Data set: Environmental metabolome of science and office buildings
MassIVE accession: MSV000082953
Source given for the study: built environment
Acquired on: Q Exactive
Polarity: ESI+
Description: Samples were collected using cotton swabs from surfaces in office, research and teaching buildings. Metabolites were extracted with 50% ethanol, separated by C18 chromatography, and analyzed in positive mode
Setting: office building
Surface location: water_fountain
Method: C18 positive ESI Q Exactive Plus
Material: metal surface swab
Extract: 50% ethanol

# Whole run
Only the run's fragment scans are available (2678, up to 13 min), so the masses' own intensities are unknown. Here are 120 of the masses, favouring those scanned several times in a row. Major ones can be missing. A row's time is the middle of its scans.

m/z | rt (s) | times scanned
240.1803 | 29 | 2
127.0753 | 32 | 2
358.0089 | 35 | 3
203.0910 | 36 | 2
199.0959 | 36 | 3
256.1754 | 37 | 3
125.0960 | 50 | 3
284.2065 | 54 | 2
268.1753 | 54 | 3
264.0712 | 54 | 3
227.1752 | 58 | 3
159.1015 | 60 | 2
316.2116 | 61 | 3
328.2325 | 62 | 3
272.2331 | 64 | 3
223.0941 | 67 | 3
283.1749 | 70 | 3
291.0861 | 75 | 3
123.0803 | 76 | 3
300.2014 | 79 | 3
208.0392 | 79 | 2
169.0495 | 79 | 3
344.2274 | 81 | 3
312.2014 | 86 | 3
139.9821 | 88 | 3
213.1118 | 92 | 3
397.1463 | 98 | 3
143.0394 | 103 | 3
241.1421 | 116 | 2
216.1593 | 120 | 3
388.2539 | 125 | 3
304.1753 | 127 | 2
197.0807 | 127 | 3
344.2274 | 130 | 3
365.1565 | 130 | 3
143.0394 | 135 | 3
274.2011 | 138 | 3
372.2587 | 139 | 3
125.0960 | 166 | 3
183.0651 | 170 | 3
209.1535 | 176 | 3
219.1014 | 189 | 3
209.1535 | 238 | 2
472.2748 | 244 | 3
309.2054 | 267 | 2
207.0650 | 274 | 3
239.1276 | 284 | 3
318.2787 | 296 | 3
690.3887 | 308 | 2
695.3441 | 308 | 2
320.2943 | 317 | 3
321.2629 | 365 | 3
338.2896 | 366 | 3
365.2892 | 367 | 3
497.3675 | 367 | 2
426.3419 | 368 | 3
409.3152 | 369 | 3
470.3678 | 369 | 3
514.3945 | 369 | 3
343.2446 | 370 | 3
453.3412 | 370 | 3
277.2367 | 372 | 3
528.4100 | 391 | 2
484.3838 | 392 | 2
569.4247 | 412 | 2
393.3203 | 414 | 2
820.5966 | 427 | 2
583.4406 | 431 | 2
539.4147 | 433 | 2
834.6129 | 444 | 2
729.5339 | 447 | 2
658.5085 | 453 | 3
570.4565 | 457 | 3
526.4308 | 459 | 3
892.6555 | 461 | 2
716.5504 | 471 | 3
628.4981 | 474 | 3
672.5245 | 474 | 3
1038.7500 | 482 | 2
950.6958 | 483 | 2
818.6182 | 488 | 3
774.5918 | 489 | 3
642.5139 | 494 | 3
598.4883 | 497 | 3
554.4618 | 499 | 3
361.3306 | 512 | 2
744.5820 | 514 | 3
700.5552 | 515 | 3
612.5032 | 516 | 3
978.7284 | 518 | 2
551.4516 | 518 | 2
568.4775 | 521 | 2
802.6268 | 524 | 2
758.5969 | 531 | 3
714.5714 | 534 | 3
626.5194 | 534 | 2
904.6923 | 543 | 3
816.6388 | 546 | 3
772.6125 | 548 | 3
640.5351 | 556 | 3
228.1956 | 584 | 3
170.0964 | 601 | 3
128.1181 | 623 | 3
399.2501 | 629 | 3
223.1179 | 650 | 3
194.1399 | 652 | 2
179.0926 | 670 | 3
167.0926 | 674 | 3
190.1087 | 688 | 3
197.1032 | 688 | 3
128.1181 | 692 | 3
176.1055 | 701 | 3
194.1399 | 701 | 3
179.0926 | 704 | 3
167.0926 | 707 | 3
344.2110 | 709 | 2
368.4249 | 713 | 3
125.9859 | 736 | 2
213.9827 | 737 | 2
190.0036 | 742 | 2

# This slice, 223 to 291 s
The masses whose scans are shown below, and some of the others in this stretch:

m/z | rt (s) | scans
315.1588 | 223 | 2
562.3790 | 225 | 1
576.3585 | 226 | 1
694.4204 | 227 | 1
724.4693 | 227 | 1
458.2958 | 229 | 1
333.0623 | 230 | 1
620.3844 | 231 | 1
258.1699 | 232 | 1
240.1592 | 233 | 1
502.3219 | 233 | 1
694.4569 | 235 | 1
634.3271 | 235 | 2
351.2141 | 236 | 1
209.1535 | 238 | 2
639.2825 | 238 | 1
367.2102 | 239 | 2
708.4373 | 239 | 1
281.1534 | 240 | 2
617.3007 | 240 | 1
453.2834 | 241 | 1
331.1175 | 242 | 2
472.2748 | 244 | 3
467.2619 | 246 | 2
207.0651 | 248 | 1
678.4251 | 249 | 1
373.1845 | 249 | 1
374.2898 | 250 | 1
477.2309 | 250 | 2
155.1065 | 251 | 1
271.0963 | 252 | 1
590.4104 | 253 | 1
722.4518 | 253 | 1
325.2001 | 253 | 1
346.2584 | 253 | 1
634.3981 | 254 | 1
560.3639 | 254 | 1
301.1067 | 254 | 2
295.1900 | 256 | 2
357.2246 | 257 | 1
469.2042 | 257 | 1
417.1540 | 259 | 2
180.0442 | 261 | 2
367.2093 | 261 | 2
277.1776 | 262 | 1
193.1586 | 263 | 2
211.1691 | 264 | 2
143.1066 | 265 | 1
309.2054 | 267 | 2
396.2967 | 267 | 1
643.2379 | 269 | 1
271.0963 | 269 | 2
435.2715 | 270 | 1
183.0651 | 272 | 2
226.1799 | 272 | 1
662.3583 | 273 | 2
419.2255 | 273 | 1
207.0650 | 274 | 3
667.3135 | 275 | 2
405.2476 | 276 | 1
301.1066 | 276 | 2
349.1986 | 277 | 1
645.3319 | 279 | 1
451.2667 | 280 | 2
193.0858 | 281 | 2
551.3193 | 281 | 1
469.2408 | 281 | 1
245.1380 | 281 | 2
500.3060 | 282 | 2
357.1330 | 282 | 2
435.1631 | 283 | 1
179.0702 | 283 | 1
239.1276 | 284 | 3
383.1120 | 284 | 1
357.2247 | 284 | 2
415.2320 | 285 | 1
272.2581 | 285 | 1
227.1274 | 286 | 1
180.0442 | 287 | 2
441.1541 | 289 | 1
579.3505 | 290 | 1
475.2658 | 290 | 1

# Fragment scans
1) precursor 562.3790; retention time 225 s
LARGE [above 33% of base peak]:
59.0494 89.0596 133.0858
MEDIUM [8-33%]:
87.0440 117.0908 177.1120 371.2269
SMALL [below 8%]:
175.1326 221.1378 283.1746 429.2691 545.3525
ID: Likely formula C25H52O12 ([M+NH4]+, ion C25H56NO12+). (p = 0.99). Likely class: Organooxygen compounds.
Chance of each structure for C25H52O12 [M+NH4]+: CC(CO)OCC(C)OCC(C)OCCOCCOCCOCCOCCOCCOCCOCCO (in silico) (13%) | not listed (87%)
Peak formulas, by exact mass: 59.0494 C3H7O+ | 87.0440 C4H7O2+ | 89.0596 C4H9O2+ | 117.0908 C6H13O2+ | 175.1326 C9H19O3+ | 177.1120 C8H17O4+ | 221.1378 C10H21O5+ | 283.1746 C12H27O7+ | 371.2269 C16H35O9+ (loss of C9H21NO3) | 429.2691 C19H41O10+ (loss of C6H15NO2) | 545.3525 C25H53O12+ (loss of NH3)

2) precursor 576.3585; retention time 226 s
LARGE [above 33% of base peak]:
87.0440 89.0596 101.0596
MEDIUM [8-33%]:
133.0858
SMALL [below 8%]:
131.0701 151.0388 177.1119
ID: Likely formula C25H50O13 ([M+NH4]+, ion C25H54NO13+). (p = 0.96).
Chance of each structure for C25H50O13 [M+NH4]+: COC(=O)CCCOCCOCCOCCOCCOCCOCCOCCOCCOCCOCCO (in silico) (7%) | CCOC(=O)CCOCCOCCOCCOCCOCCOCCOCCOCCOCCOCCO (5%) | COCCOCCOCCOCCOCCOCCOCCOCCOCCOCCOCCC(=O)OC (3%) | not listed (85%)
Peak formulas, by exact mass: 87.0440 C4H7O2+ | 89.0596 C4H9O2+ | 101.0596 C5H9O2+ | 131.0701 C6H11O3+ | 151.0388 C8H7O3+ | 177.1119 C8H17O4+

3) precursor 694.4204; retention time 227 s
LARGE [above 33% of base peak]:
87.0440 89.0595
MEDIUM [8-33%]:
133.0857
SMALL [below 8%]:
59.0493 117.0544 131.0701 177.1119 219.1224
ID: Likely formula C30H60O16 ([M+NH4]+, ion C30H64NO16+). (p = 0.98). Likely class: Organooxygen compounds.
Chance of each structure for C30H60O16 [M+NH4]+: CC(=O)OCCOCCOCCOCCOCCOCCOCCOCCOCCOCCOCCOCCOCCOCCO (in silico) (18%) | not listed (82%)
Peak formulas, by exact mass: 59.0493 C3H7O+ | 87.0440 C4H7O2+ | 89.0595 C4H9O2+ | 117.0544 C5H9O3+ | 131.0701 C6H11O3+ | 177.1119 C8H17O4+ | 219.1224 C10H19O5+

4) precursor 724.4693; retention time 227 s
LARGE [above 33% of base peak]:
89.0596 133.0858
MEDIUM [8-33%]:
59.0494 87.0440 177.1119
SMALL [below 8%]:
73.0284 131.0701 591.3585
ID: Best ion formula, uncertain: C32H70NO16+. (p = 0.59).
Chance of each structure for C32H66O16 [M+NH4]+: OCCOCCOCCOCCOCCOCCOCCOCCCCOCCOCCOCCOCCOCCOCCOCCO (in silico) (11%) | CCOCCOCCOCCOCCOCCOCCOCCOCCOCCOCCOCCOCCOCCOCCOCCO (4%) | not listed (85%)
Peak formulas, by exact mass: 59.0494 C3H7O+ | 73.0284 C3H5O2+ | 87.0440 C4H7O2+ | 89.0596 C4H9O2+ | 131.0701 C6H11O3+ | 177.1119 C8H17O4+ | 591.3585 C26H55O14+ (loss of C6H15NO2)

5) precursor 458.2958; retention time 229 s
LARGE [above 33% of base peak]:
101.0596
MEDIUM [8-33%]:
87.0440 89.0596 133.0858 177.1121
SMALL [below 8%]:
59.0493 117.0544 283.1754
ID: Likely formula C20H40O10 ([M+NH4]+, ion C20H44NO10+). (p = 0.96).
Peak formulas, by exact mass: 59.0493 C3H7O+ | 87.0440 C4H7O2+ | 89.0596 C4H9O2+ | 101.0596 C5H9O2+ | 117.0544 C5H9O3+ | 177.1121 C8H17O4+ | 283.1754 C12H27O7+ (loss of C8H17NO3)

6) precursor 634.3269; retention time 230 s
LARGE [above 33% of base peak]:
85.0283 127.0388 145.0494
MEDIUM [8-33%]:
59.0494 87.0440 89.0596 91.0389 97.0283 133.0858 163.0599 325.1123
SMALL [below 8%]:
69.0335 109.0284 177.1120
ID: Likely formula C26H48O16 ([M+NH4]+, ion C26H52NO16+). (p = 0.99).
Chance of each structure for C26H48O16 [M+NH4]+: CCCCCCCCOC1OC(COC2OC(COC3OC(CO)C(O)C(O)C3O)C(O)C(O)C2O)C(O)C(O)C1O (9%) | CCCCCCCCOC1OC(COC2OC(CO)C(O)C(O)C2O)C(O)C(OC2OC(CO)C(O)C(O)C2O)C1O (7%) | CCCCCCCCOC1OC(CO)C(OC2OC(CO)C(OC3OC(CO)C(O)C(O)C3O)C(O)C2O)C(O)C1O (4%) | not listed (80%)
Peak formulas, by exact mass: 59.0494 C3H7O+ | 69.0335 C4H5O+ | 85.0283 C4H5O2+ | 87.0440 C4H7O2+ | 89.0596 C4H9O2+ | 91.0389 C3H7O3+ | 97.0283 C5H5O2+ | 109.0284 C6H5O2+ | 127.0388 C6H7O3+ | 145.0494 C6H9O4+ | 163.0599 C6H11O5+ | 177.1120 C8H17O4+ | 325.1123 C12H21O10+

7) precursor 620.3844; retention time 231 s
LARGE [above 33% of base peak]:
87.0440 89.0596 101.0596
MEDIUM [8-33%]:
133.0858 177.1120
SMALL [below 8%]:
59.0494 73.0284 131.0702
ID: [M+NH4]+ of C27H54O14; best candidate, uncertain: CCOC(=O)CCOCCOCCOCCOCCOCCOCCOCCOCCOCCOCCOCCO. (p = 0.51).
Chance of each structure for C27H54O14 [M+NH4]+: CCOC(=O)CCOCCOCCOCCOCCOCCOCCOCCOCCOCCOCCOCCO (51%) | CCC(=O)OCCOCCOCCOCCOCCOCCOCCOCCOCCOCCOCCOCCO (in silico) (3%) | not listed (46%)
Peak formulas, by exact mass: 59.0494 C3H7O+ | 73.0284 C3H5O2+ | 87.0440 C4H7O2+ | 89.0596 C4H9O2+ | 101.0596 C5H9O2+ | 131.0702 C6H11O3+ | 177.1120 C8H17O4+

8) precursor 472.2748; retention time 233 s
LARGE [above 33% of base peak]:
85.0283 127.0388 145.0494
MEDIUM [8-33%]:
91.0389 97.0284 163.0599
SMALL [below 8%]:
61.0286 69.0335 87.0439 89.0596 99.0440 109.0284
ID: Likely formula C20H38O11 ([M+NH4]+, ion C20H42NO11+). (p = 0.99).
Chance of each structure for C20H38O11 [M+NH4]+: CCCCCCCCOC1OC(CO)C(OC2OC(CO)C(O)C(O)C2O)C(O)C1O (18%) | not listed (82%)
Peak formulas, by exact mass: 61.0286 C2H5O2+ | 69.0335 C4H5O+ | 85.0283 C4H5O2+ | 87.0439 C4H7O2+ | 89.0596 C4H9O2+ | 91.0389 C3H7O3+ | 97.0284 C5H5O2+ | 99.0440 C5H7O2+ | 109.0284 C6H5O2+ | 127.0388 C6H7O3+ | 145.0494 C6H9O4+ | 163.0599 C6H11O5+

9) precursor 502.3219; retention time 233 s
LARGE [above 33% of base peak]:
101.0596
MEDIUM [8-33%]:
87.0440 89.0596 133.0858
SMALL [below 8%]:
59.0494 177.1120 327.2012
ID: Likely formula C22H44O11 ([M+NH4]+, ion C22H48NO11+). (p = 0.91).
Chance of each structure for C22H44O11 [M+NH4]+: CCOC(=O)CCOCCOCCOCCOCCOCCOCCOCCOCCOC (9%) | COCCOCCOCCOCCOCCOCCOCCOCCOCCCC(=O)OC (in silico) (3%) | not listed (88%)
Peak formulas, by exact mass: 59.0494 C3H7O+ | 87.0440 C4H7O2+ | 89.0596 C4H9O2+ | 101.0596 C5H9O2+ | 177.1120 C8H17O4+ | 327.2012 C14H31O8+ (loss of C8H17NO3)

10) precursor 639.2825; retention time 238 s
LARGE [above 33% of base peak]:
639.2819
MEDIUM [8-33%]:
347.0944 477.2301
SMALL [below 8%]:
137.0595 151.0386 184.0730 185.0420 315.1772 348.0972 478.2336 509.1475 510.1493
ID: Elutes with scan 6, and the two masses fit one molecule, C26H48O16, as [M+NH4]+ there and [M+Na]+ here. So this ion is probably C26H48NaO16+.
Peak formulas, by exact mass: 137.0595 C8H9O2+ | 151.0386 C8H7O3+ | 185.0420 C6H10NaO5+ | 315.1772 C14H28NaO6+ | 347.0944 C12H20NaO10+ | 477.2301 C20H38NaO11+ (loss of C6H10O5) | 509.1475 C18H30NaO15+ (loss of C8H18O) | 639.2819 C26H48NaO16+ (precursor)

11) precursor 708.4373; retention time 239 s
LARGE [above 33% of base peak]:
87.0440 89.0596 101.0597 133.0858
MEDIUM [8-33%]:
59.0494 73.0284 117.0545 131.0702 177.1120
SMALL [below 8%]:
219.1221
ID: Likely formula C31H62O16 ([M+NH4]+, ion C31H66NO16+). (p = 0.86).
Chance of each structure for C31H62O16 [M+NH4]+: CCOC(=O)CCOCCOCCOCCOCCOCCOCCOCCOCCOCCOCCOCCOCCOCCO (in silico) (14%) | OCCOCCOCCOCCOCCOCCOCCOCCOCCOCCOCCOCCOCCOCCOCC1CO1 (4%) | CCC(=O)OCCOCCOCCOCCOCCOCCOCCOCCOCCOCCOCCOCCOCCOCCO (in silico) (3%) | not listed (79%)
Peak formulas, by exact mass: 59.0494 C3H7O+ | 73.0284 C3H5O2+ | 87.0440 C4H7O2+ | 89.0596 C4H9O2+ | 101.0597 C5H9O2+ | 117.0545 C5H9O3+ | 131.0702 C6H11O3+ | 177.1120 C8H17O4+ | 219.1221 C10H19O5+

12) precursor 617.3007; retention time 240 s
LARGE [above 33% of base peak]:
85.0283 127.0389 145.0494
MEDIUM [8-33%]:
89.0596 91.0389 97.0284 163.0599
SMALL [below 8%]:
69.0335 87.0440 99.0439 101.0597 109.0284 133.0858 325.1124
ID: Ion formula C26H49O16+; adduct and structure open. (p = 0.97).
Peak formulas, by exact mass: 69.0335 C4H5O+ | 85.0283 C4H5O2+ | 87.0440 C4H7O2+ | 89.0596 C4H9O2+ | 91.0389 C3H7O3+ | 97.0284 C5H5O2+ | 99.0439 C5H7O2+ | 101.0597 C5H9O2+ | 109.0284 C6H5O2+ | 127.0389 C6H7O3+ | 145.0494 C6H9O4+ | 163.0599 C6H11O5+ | 325.1124 C12H21O10+

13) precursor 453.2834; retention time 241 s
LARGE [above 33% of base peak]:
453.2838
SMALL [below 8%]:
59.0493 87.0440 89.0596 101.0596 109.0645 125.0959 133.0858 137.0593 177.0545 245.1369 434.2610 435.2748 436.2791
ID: Precursor ion composition C25H41O7+; no structure assigned.
Peak formulas, by exact mass: 59.0493 C3H7O+ | 87.0440 C4H7O2+ | 101.0596 C5H9O2+ | 109.0645 C7H9O+ | 125.0959 C8H13O+ | 137.0593 C8H9O2+ | 177.0545 C10H9O3+ | 435.2748 C25H39O6+ (loss of H2O) | 453.2838 C25H41O7+ (precursor)

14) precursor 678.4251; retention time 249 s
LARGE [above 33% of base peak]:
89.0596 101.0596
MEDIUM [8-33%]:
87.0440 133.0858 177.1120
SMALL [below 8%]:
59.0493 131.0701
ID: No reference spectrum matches. Formula candidates: C30H64NO15+, score 0.12. Low-mass fragments fit 101.0596 C5H9O2+, 89.0596 C4H9O2+, 87.0440 C4H7O2+.

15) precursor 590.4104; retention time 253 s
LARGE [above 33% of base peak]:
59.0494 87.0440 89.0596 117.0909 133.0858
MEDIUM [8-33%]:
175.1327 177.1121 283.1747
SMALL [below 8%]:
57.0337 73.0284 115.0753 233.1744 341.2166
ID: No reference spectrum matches. No confident formula. Low-mass fragments fit 117.0909 C6H13O2+, 115.0753 C6H11O2+, 89.0596 C4H9O2+, 87.0440 C4H7O2+, 59.0494 C3H7O+, 57.0337 C3H5O+.

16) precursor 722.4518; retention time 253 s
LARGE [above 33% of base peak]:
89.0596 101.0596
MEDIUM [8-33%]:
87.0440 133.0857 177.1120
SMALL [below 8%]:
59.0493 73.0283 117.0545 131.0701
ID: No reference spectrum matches. Formula candidates: C32H68NO16+, score 0.29. Low-mass fragments fit 117.0545 C5H9O3+, 101.0596 C5H9O2+, 89.0596 C4H9O2+, 87.0440 C4H7O2+, 59.0493 C3H7O+.

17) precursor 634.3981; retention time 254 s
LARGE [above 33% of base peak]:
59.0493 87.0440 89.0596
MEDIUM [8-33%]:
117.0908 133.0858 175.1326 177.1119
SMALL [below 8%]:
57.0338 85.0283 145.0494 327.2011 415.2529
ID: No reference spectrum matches. No confident formula. Low-mass fragments fit 145.0494 C6H9O4+, 117.0908 C6H13O2+, 89.0596 C4H9O2+, 87.0440 C4H7O2+, 85.0283 C4H5O2+, 59.0493 C3H7O+.

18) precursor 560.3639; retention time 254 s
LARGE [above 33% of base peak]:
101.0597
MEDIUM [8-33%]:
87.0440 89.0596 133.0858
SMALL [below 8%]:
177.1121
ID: Likely formula C25H50O12 ([M+NH4]+, ion C25H54NO12+). (p = 0.90).
Chance of each structure for C25H50O12 [M+NH4]+: COCCOCCOCCOCCOCCOCCOCCOCCOCCOCC(=O)OC(C)(C)C (23%) | CC(C)(C)OC(=O)CCOCCOCCOCCOCCOCCOCCOCCOCCOCCO (17%) | COC(=O)CCOCCOCCOCCOCCOCCOCCOCCOCCOCCOC(C)C (6%) | not listed (54%)
Peak formulas, by exact mass: 87.0440 C4H7O2+ | 89.0596 C4H9O2+ | 101.0597 C5H9O2+ | 177.1121 C8H17O4+

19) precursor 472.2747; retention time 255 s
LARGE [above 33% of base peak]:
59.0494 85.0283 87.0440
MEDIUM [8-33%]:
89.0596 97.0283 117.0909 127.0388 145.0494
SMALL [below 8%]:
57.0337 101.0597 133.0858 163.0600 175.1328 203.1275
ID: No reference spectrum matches. Formula candidates: C20H42NO11+, score 0.85. The first would be C20H38O11 as [M+NH4]+. Assuming C20H42NO11+: assigned ions: 203.1275 C10H19O4+, 175.1328 C9H19O3+, 163.0600 C6H11O5+, 145.0494 C6H9O4+, 127.0388 C6H7O3+, 117.0909 C6H13O2+, 101.0597 C5H9O2+, 97.0283 C5H5O2+, 89.0596 C4H9O2+, 87.0440 C4H7O2+, 85.0283 C4H5O2+, 59.0494 C3H7O+, 57.0337 C3H5O+.

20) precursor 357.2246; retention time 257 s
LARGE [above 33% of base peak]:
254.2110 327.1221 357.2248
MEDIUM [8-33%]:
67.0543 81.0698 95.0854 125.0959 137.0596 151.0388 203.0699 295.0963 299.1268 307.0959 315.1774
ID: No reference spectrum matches. No confident formula. Precursor loses C3H6 to 315.1774. Low-mass fragments fit 137.0596 C8H9O2+, 125.0959 C8H13O+, 95.0854 C7H11+, 81.0698 C6H9+, 67.0543 C5H7+.

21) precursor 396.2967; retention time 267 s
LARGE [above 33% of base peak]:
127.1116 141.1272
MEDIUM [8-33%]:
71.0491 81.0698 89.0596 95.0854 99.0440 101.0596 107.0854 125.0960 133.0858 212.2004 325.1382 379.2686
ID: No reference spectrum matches. No confident formula. Low-mass fragments fit 141.1272 C9H17O+, 127.1116 C8H15O+, 125.0960 C8H13O+, 107.0854 C8H11+, 101.0596 C5H9O2+, 99.0440 C5H7O2+, 95.0854 C7H11+, 89.0596 C4H9O2+, 81.0698 C6H9+, 71.0491 C4H7O+.

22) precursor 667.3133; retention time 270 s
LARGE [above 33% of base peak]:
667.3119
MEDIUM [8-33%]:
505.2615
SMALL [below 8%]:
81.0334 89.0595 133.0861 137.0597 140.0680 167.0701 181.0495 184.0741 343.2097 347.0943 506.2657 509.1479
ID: Likely formula C28H52O16 ([M+Na]+, ion C28H52NaO16+). (p = 0.97).
Peak formulas, by exact mass: 81.0334 C5H5O+ | 89.0595 C4H9O2+ | 137.0597 C8H9O2+ | 167.0701 C9H11O3+ | 181.0495 C9H9O4+ | 343.2097 C16H32NaO6+ | 347.0943 C12H20NaO10+ | 505.2615 C22H42NaO11+ (loss of C6H10O5) | 509.1479 C18H30NaO15+ (loss of C10H22O) | 667.3119 C28H52NaO16+ (precursor)

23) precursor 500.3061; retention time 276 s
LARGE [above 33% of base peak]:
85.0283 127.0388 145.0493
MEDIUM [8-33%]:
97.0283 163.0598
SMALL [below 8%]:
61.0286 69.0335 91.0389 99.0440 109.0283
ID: Likely formula C22H42O11 ([M+NH4]+, ion C22H46NO11+). (p = 0.99).
Chance of each structure for C22H42O11 [M+NH4]+: decyl beta-maltopyranoside, CCCCCCCCCCOC1OC(CO)C(OC2OC(CO)C(O)C(O)C2O)C(O)C1O (10%) | CCCCCCCCCCOC1OC(CO)C(O)C(O)C1OC1OC(CO)C(O)C(O)C1O (7%) | not listed (83%)
Peak formulas, by exact mass: 61.0286 C2H5O2+ | 69.0335 C4H5O+ | 85.0283 C4H5O2+ | 91.0389 C3H7O3+ | 97.0283 C5H5O2+ | 99.0440 C5H7O2+ | 109.0283 C6H5O2+ | 127.0388 C6H7O3+ | 145.0493 C6H9O4+ | 163.0598 C6H11O5+

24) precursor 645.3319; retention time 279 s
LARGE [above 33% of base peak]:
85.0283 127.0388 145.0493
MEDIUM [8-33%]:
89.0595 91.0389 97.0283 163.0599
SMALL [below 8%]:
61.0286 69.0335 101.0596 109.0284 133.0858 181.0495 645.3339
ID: Appears at about the same time as scan 22, and the two masses fit one molecule, C28H52O16, as [M+Na]+ there and [M+H]+ here. That would make the ion C28H53O16+.
Peak formulas, by exact mass: 61.0286 C2H5O2+ | 69.0335 C4H5O+ | 85.0283 C4H5O2+ | 89.0595 C4H9O2+ | 91.0389 C3H7O3+ | 97.0283 C5H5O2+ | 101.0596 C5H9O2+ | 109.0284 C6H5O2+ | 127.0388 C6H7O3+ | 145.0493 C6H9O4+ | 163.0599 C6H11O5+ | 181.0495 C9H9O4+ | 645.3339 C28H53O16+ (precursor)

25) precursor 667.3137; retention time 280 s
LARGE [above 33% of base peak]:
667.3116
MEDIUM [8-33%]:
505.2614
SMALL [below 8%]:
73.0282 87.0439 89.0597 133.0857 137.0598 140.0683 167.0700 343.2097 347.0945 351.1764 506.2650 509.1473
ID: Likely formula C28H52O16 ([M+Na]+, ion C28H52NaO16+). (p = 0.99).
Peak formulas, by exact mass: 73.0282 C3H5O2+ | 87.0439 C4H7O2+ | 89.0597 C4H9O2+ | 137.0598 C8H9O2+ | 167.0700 C9H11O3+ | 343.2097 C16H32NaO6+ | 347.0945 C12H20NaO10+ | 351.1764 C17H28NaO6+ | 505.2614 C22H42NaO11+ (loss of C6H10O5) | 509.1473 C18H30NaO15+ (loss of C10H22O) | 667.3116 C28H52NaO16+ (precursor)

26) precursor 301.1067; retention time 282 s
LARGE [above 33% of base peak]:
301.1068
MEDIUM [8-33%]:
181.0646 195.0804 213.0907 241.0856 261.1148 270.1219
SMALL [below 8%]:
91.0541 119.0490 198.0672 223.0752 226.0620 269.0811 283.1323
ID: Likely formula C17H16O5 ([M+H]+, ion C17H17O5+). (p = 0.82).
Chance of each structure for C17H16O5 [M+H]+: COc1cc(C=Cc2cc(C=O)c(O)c(OC)c2)ccc1O (10%) | not listed (90%)
Peak formulas, by exact mass: 91.0541 C7H7+ | 119.0490 C8H7O+ (loss of C9H10O4) | 181.0646 C13H9O+ (loss of C4H8O4) | 195.0804 C14H11O+ (loss of C3H6O4) | 198.0672 C13H10O2+• | 213.0907 C14H13O2+ (loss of C3H4O3) | 223.0752 C15H11O2+ (loss of C2H6O3) | 226.0620 C14H10O3+• | 241.0856 C15H13O3+ (loss of C2H4O2) | 269.0811 C16H13O4+ (loss of CH4O) | 301.1068 C17H17O5+ (precursor)

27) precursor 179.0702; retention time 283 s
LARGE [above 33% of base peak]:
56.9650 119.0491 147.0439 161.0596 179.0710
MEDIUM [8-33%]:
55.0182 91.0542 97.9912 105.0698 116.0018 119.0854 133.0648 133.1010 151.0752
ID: Level 3: C10H10O3 | [M+H]+ | Coniferyl aldehyde or isomer | COc1cc(C=CC=O)ccc1O.
Peak formulas, by exact mass: 55.0182 C3H3O+ (loss of C7H8O2) | 91.0542 C7H7+ (loss of C3H4O3) | 105.0698 C8H9+ (loss of C2H2O3) | 119.0491 C8H7O+ (loss of C2H4O2) | 133.0648 C9H9O+ (loss of CH2O2) | 147.0439 C9H7O2+ (loss of CH4O) | 151.0752 C9H11O2+ (loss of CO) | 161.0596 C10H9O2+ (loss of H2O) | 179.0710 C10H11O3+ (precursor)

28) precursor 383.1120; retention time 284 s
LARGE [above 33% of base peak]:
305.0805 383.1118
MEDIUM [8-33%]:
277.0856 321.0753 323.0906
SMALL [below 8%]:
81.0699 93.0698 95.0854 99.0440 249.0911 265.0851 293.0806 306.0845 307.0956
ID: Ion formula C21H19O7+; adduct and structure open. (p = 1.00).
Peak formulas, by exact mass: 81.0699 C6H9+ | 93.0698 C7H9+ | 95.0854 C7H11+ | 99.0440 C5H7O2+ | 249.0911 C17H13O2+ (loss of C4H6O5) | 265.0851 C17H13O3+ (loss of C4H6O4) | 277.0856 C18H13O3+ (loss of C3H6O4) | 293.0806 C18H13O4+ (loss of C3H6O3) | 305.0805 C19H13O4+ (loss of C2H6O3) | 307.0956 C19H15O4+ (loss of C2H4O3) | 321.0753 C19H13O5+ (loss of C2H6O2) | 323.0906 C19H15O5+ (loss of C2H4O2) | 383.1118 C21H19O7+ (precursor)

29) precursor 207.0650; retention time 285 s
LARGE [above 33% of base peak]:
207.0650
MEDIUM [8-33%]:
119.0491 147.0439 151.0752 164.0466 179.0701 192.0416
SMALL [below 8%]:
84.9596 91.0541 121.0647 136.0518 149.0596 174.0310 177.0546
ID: Likely formula C11H10O4 ([M+H]+, ion C11H11O4+). (p = 0.97).
Peak formulas, by exact mass: 91.0541 C7H7+ (loss of C4H4O4) | 119.0491 C8H7O+ (loss of C3H4O3) | 121.0647 C8H9O+ (loss of C3H2O3) | 136.0518 C8H8O2+• | 147.0439 C9H7O2+ (loss of C2H4O2) | 149.0596 C9H9O2+ (loss of C2H2O2) | 151.0752 C9H11O2+ (loss of C2O2) | 164.0466 C9H8O3+• | 174.0310 C10H6O3+• | 177.0546 C10H9O3+ (loss of CH2O) | 179.0701 C10H11O3+ (loss of CO) | 192.0416 C10H8O4+• | 207.0650 C11H11O4+ (precursor)

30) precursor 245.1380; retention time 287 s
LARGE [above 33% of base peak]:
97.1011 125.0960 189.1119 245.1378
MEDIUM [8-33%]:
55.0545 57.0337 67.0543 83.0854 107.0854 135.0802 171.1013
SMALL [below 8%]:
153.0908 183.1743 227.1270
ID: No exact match. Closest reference: Diethyl 2-methyl-3-oxosuccinate, CCOC(=O)C(=O)C(C)C(=O)OCC ([M+H]+ 203.0914), shifted by +42.0470 (+C3H6). So [M+H]+ of C12H20O5. The formula is firmer than the structure.
Peak formulas, by exact mass: 55.0545 C4H7+ (loss of C8H14O5) | 57.0337 C3H5O+ (loss of C9H16O4) | 67.0543 C5H7+ (loss of C7H14O5) | 83.0854 C6H11+ (loss of C6H10O5) | 97.1011 C7H13+ (loss of C5H8O5) | 107.0854 C8H11+ (loss of C4H10O5) | 125.0960 C8H13O+ (loss of C4H8O4) | 135.0802 C9H11O+ | 153.0908 C9H13O2+ (loss of C3H8O3) | 171.1013 C9H15O3+ (loss of C3H6O2) | 189.1119 C9H17O4+ (loss of C3H4O) | 245.1378 C12H21O5+ (precursor)

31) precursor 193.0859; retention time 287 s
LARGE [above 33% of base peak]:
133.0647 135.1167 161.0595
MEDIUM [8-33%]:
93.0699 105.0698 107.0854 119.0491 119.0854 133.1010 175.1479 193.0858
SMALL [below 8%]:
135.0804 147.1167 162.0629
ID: Ion formula C11H13O3+; adduct and structure open. (p = 1.00).
Peak formulas, by exact mass: 93.0699 C7H9+ (loss of C4H4O3) | 105.0698 C8H9+ (loss of C3H4O3) | 107.0854 C8H11+ (loss of C3H2O3) | 119.0491 C8H7O+ (loss of C3H6O2) | 119.0854 C9H11+ (loss of C2H2O3) | 133.0647 C9H9O+ (loss of C2H4O2) | 135.0804 C9H11O+ (loss of C2H2O2) | 161.0595 C10H9O2+ (loss of CH4O) | 193.0858 C11H13O3+ (precursor)

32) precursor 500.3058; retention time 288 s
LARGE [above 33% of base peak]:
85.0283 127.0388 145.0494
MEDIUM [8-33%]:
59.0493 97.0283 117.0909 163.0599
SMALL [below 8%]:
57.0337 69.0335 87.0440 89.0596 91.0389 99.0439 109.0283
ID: Likely formula C22H42O11 ([M+NH4]+, ion C22H46NO11+). (p = 0.97).
Chance of each structure for C22H42O11 [M+NH4]+: decyl beta-maltopyranoside, CCCCCCCCCCOC1OC(CO)C(OC2OC(CO)C(O)C(O)C2O)C(O)C1O (9%) | CCCCCCCCCCOC1OC(CO)C(O)C(O)C1OC1OC(CO)C(O)C(O)C1O (7%) | not listed (84%)
Peak formulas, by exact mass: 57.0337 C3H5O+ | 59.0493 C3H7O+ | 69.0335 C4H5O+ | 85.0283 C4H5O2+ | 87.0440 C4H7O2+ | 89.0596 C4H9O2+ | 91.0389 C3H7O3+ | 97.0283 C5H5O2+ | 99.0439 C5H7O2+ | 109.0283 C6H5O2+ | 117.0909 C6H13O2+ | 127.0388 C6H7O3+ | 145.0494 C6H9O4+ | 163.0599 C6H11O5+

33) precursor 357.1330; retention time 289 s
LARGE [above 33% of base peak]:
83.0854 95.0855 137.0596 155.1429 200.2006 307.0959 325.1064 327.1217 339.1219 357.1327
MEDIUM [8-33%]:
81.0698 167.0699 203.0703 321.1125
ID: Ion formula C20H21O6+; adduct and structure open. (p = 0.99).
Peak formulas, by exact mass: 81.0698 C6H9+ | 83.0854 C6H11+ | 95.0855 C7H11+ | 137.0596 C8H9O2+ | 167.0699 C9H11O3+ (loss of C11H10O3) | 203.0703 C12H11O3+ (loss of C8H10O3) | 307.0959 C19H15O4+ | 321.1125 C20H17O4+ (loss of 2 H2O) | 325.1064 C19H17O5+ (loss of CH4O) | 327.1217 C19H19O5+ (loss of CH2O) | 339.1219 C20H19O5+ (loss of H2O) | 357.1327 C20H21O6+ (precursor)

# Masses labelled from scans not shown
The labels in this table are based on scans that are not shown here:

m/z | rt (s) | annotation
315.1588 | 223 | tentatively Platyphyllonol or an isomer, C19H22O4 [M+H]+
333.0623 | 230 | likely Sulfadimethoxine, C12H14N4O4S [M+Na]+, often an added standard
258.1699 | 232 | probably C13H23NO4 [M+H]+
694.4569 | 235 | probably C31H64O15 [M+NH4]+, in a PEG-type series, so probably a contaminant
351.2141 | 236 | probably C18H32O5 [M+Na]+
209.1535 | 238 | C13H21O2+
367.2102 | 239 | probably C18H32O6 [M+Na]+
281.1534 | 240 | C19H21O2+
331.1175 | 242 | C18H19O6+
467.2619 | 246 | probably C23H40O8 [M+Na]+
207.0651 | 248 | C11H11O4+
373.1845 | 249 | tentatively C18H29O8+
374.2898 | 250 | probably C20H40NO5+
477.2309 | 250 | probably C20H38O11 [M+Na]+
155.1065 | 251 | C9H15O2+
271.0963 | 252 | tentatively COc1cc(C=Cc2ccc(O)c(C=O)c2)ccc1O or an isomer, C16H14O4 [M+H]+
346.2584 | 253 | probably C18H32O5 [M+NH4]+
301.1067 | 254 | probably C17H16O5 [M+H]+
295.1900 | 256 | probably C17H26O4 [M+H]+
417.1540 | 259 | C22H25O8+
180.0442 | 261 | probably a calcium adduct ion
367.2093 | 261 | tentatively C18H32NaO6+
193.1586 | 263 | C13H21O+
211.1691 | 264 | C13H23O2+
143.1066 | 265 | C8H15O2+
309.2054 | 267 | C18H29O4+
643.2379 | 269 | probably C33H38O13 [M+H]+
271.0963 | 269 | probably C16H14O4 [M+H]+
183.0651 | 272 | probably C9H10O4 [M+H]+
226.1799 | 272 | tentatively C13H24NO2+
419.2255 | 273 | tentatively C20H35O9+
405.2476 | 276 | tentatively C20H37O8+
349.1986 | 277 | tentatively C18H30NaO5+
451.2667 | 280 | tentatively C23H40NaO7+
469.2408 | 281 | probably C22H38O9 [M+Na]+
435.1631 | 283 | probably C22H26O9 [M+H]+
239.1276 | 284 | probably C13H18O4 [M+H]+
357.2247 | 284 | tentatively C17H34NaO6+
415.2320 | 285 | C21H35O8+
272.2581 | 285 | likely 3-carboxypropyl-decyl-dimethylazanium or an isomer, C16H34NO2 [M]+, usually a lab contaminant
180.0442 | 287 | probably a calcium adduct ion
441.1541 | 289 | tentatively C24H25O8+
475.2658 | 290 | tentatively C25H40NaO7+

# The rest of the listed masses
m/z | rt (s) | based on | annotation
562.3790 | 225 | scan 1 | probably C25H52O12 [M+NH4]+, in a PEG-type series, so probably a contaminant
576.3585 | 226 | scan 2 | probably C25H50O13 [M+NH4]+, in a PEG-type series, so probably a contaminant
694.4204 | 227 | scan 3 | probably C30H60O16 [M+NH4]+, in a PEG-type series, so probably a contaminant
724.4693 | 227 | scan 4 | tentatively C32H70NO16+, in a PEG-type series, so probably a contaminant
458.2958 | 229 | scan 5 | probably C20H40O10 [M+NH4]+
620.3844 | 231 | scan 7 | tentatively CCOC(=O)CCOCCOCCOCCOCCOCCOCCOCCOCCOCCOCCOCCO, C27H54O14 [M+NH4]+, usually a lab contaminant
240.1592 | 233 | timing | probably [M+H-H2O]+ of the molecule that gives 258.1699 (C13H23NO4)
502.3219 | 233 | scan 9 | probably C22H44O11 [M+NH4]+
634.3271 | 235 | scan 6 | probably C26H48O16 [M+NH4]+
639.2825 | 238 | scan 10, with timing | probably [M+Na]+ of the molecule that gives 634.3271 (C26H48O16)
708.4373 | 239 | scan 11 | probably C31H62O16 [M+NH4]+
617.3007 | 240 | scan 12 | C26H49O16+
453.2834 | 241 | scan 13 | C25H41O7+
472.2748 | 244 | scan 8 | probably C20H38O11 [M+NH4]+
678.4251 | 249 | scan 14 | not assigned
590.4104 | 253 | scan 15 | not assigned
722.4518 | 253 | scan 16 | not assigned
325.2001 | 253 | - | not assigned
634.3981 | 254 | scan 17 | not assigned
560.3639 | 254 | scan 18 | probably C25H50O12 [M+NH4]+
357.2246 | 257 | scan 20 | not assigned
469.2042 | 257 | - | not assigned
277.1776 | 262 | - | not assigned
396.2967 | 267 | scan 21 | not assigned
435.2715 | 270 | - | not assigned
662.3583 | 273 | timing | probably [M+NH4]+ of the molecule that gives 667.3135 (C28H52O16)
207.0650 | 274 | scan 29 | probably C11H10O4 [M+H]+
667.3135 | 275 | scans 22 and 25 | probably C28H52O16 [M+Na]+
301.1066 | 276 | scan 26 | probably C17H16O5 [M+H]+
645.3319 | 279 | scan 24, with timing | probably [M+H]+ of the molecule that gives 667.3135 (C28H52O16)
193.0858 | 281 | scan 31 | C11H13O3+
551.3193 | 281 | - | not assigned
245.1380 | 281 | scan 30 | probably C12H20O5 [M+H]+
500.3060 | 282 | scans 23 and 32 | probably C22H42O11 [M+NH4]+
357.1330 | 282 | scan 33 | C20H21O6+
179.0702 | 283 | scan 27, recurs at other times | tentatively Coniferyl aldehyde or an isomer, C10H10O3 [M+H]+ (perhaps background, or a peak's tail)
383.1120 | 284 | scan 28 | C21H19O7+
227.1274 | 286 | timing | probably [M+H-H2O]+ of the molecule that gives 245.1380 (C12H20O5)
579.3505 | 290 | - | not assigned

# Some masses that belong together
- At 232 s, 2 masses probably come from one molecule, C13H23NO4: 258.1699 [M+H]+ and 240.1592 [M+H-H2O]+.
- At 235 s, 2 masses probably come from one molecule, C26H48O16: 634.3271 [M+NH4]+ and 639.2825 [M+Na]+.
- At 275 s, 3 masses probably come from one molecule, C28H52O16: 667.3135 [M+Na]+, 645.3319 [M+H]+ and 662.3583 [M+NH4]+.
- At 281 s, 2 masses probably come from one molecule, C12H20O5: 245.1380 [M+H]+ and 227.1274 [M+H-H2O]+.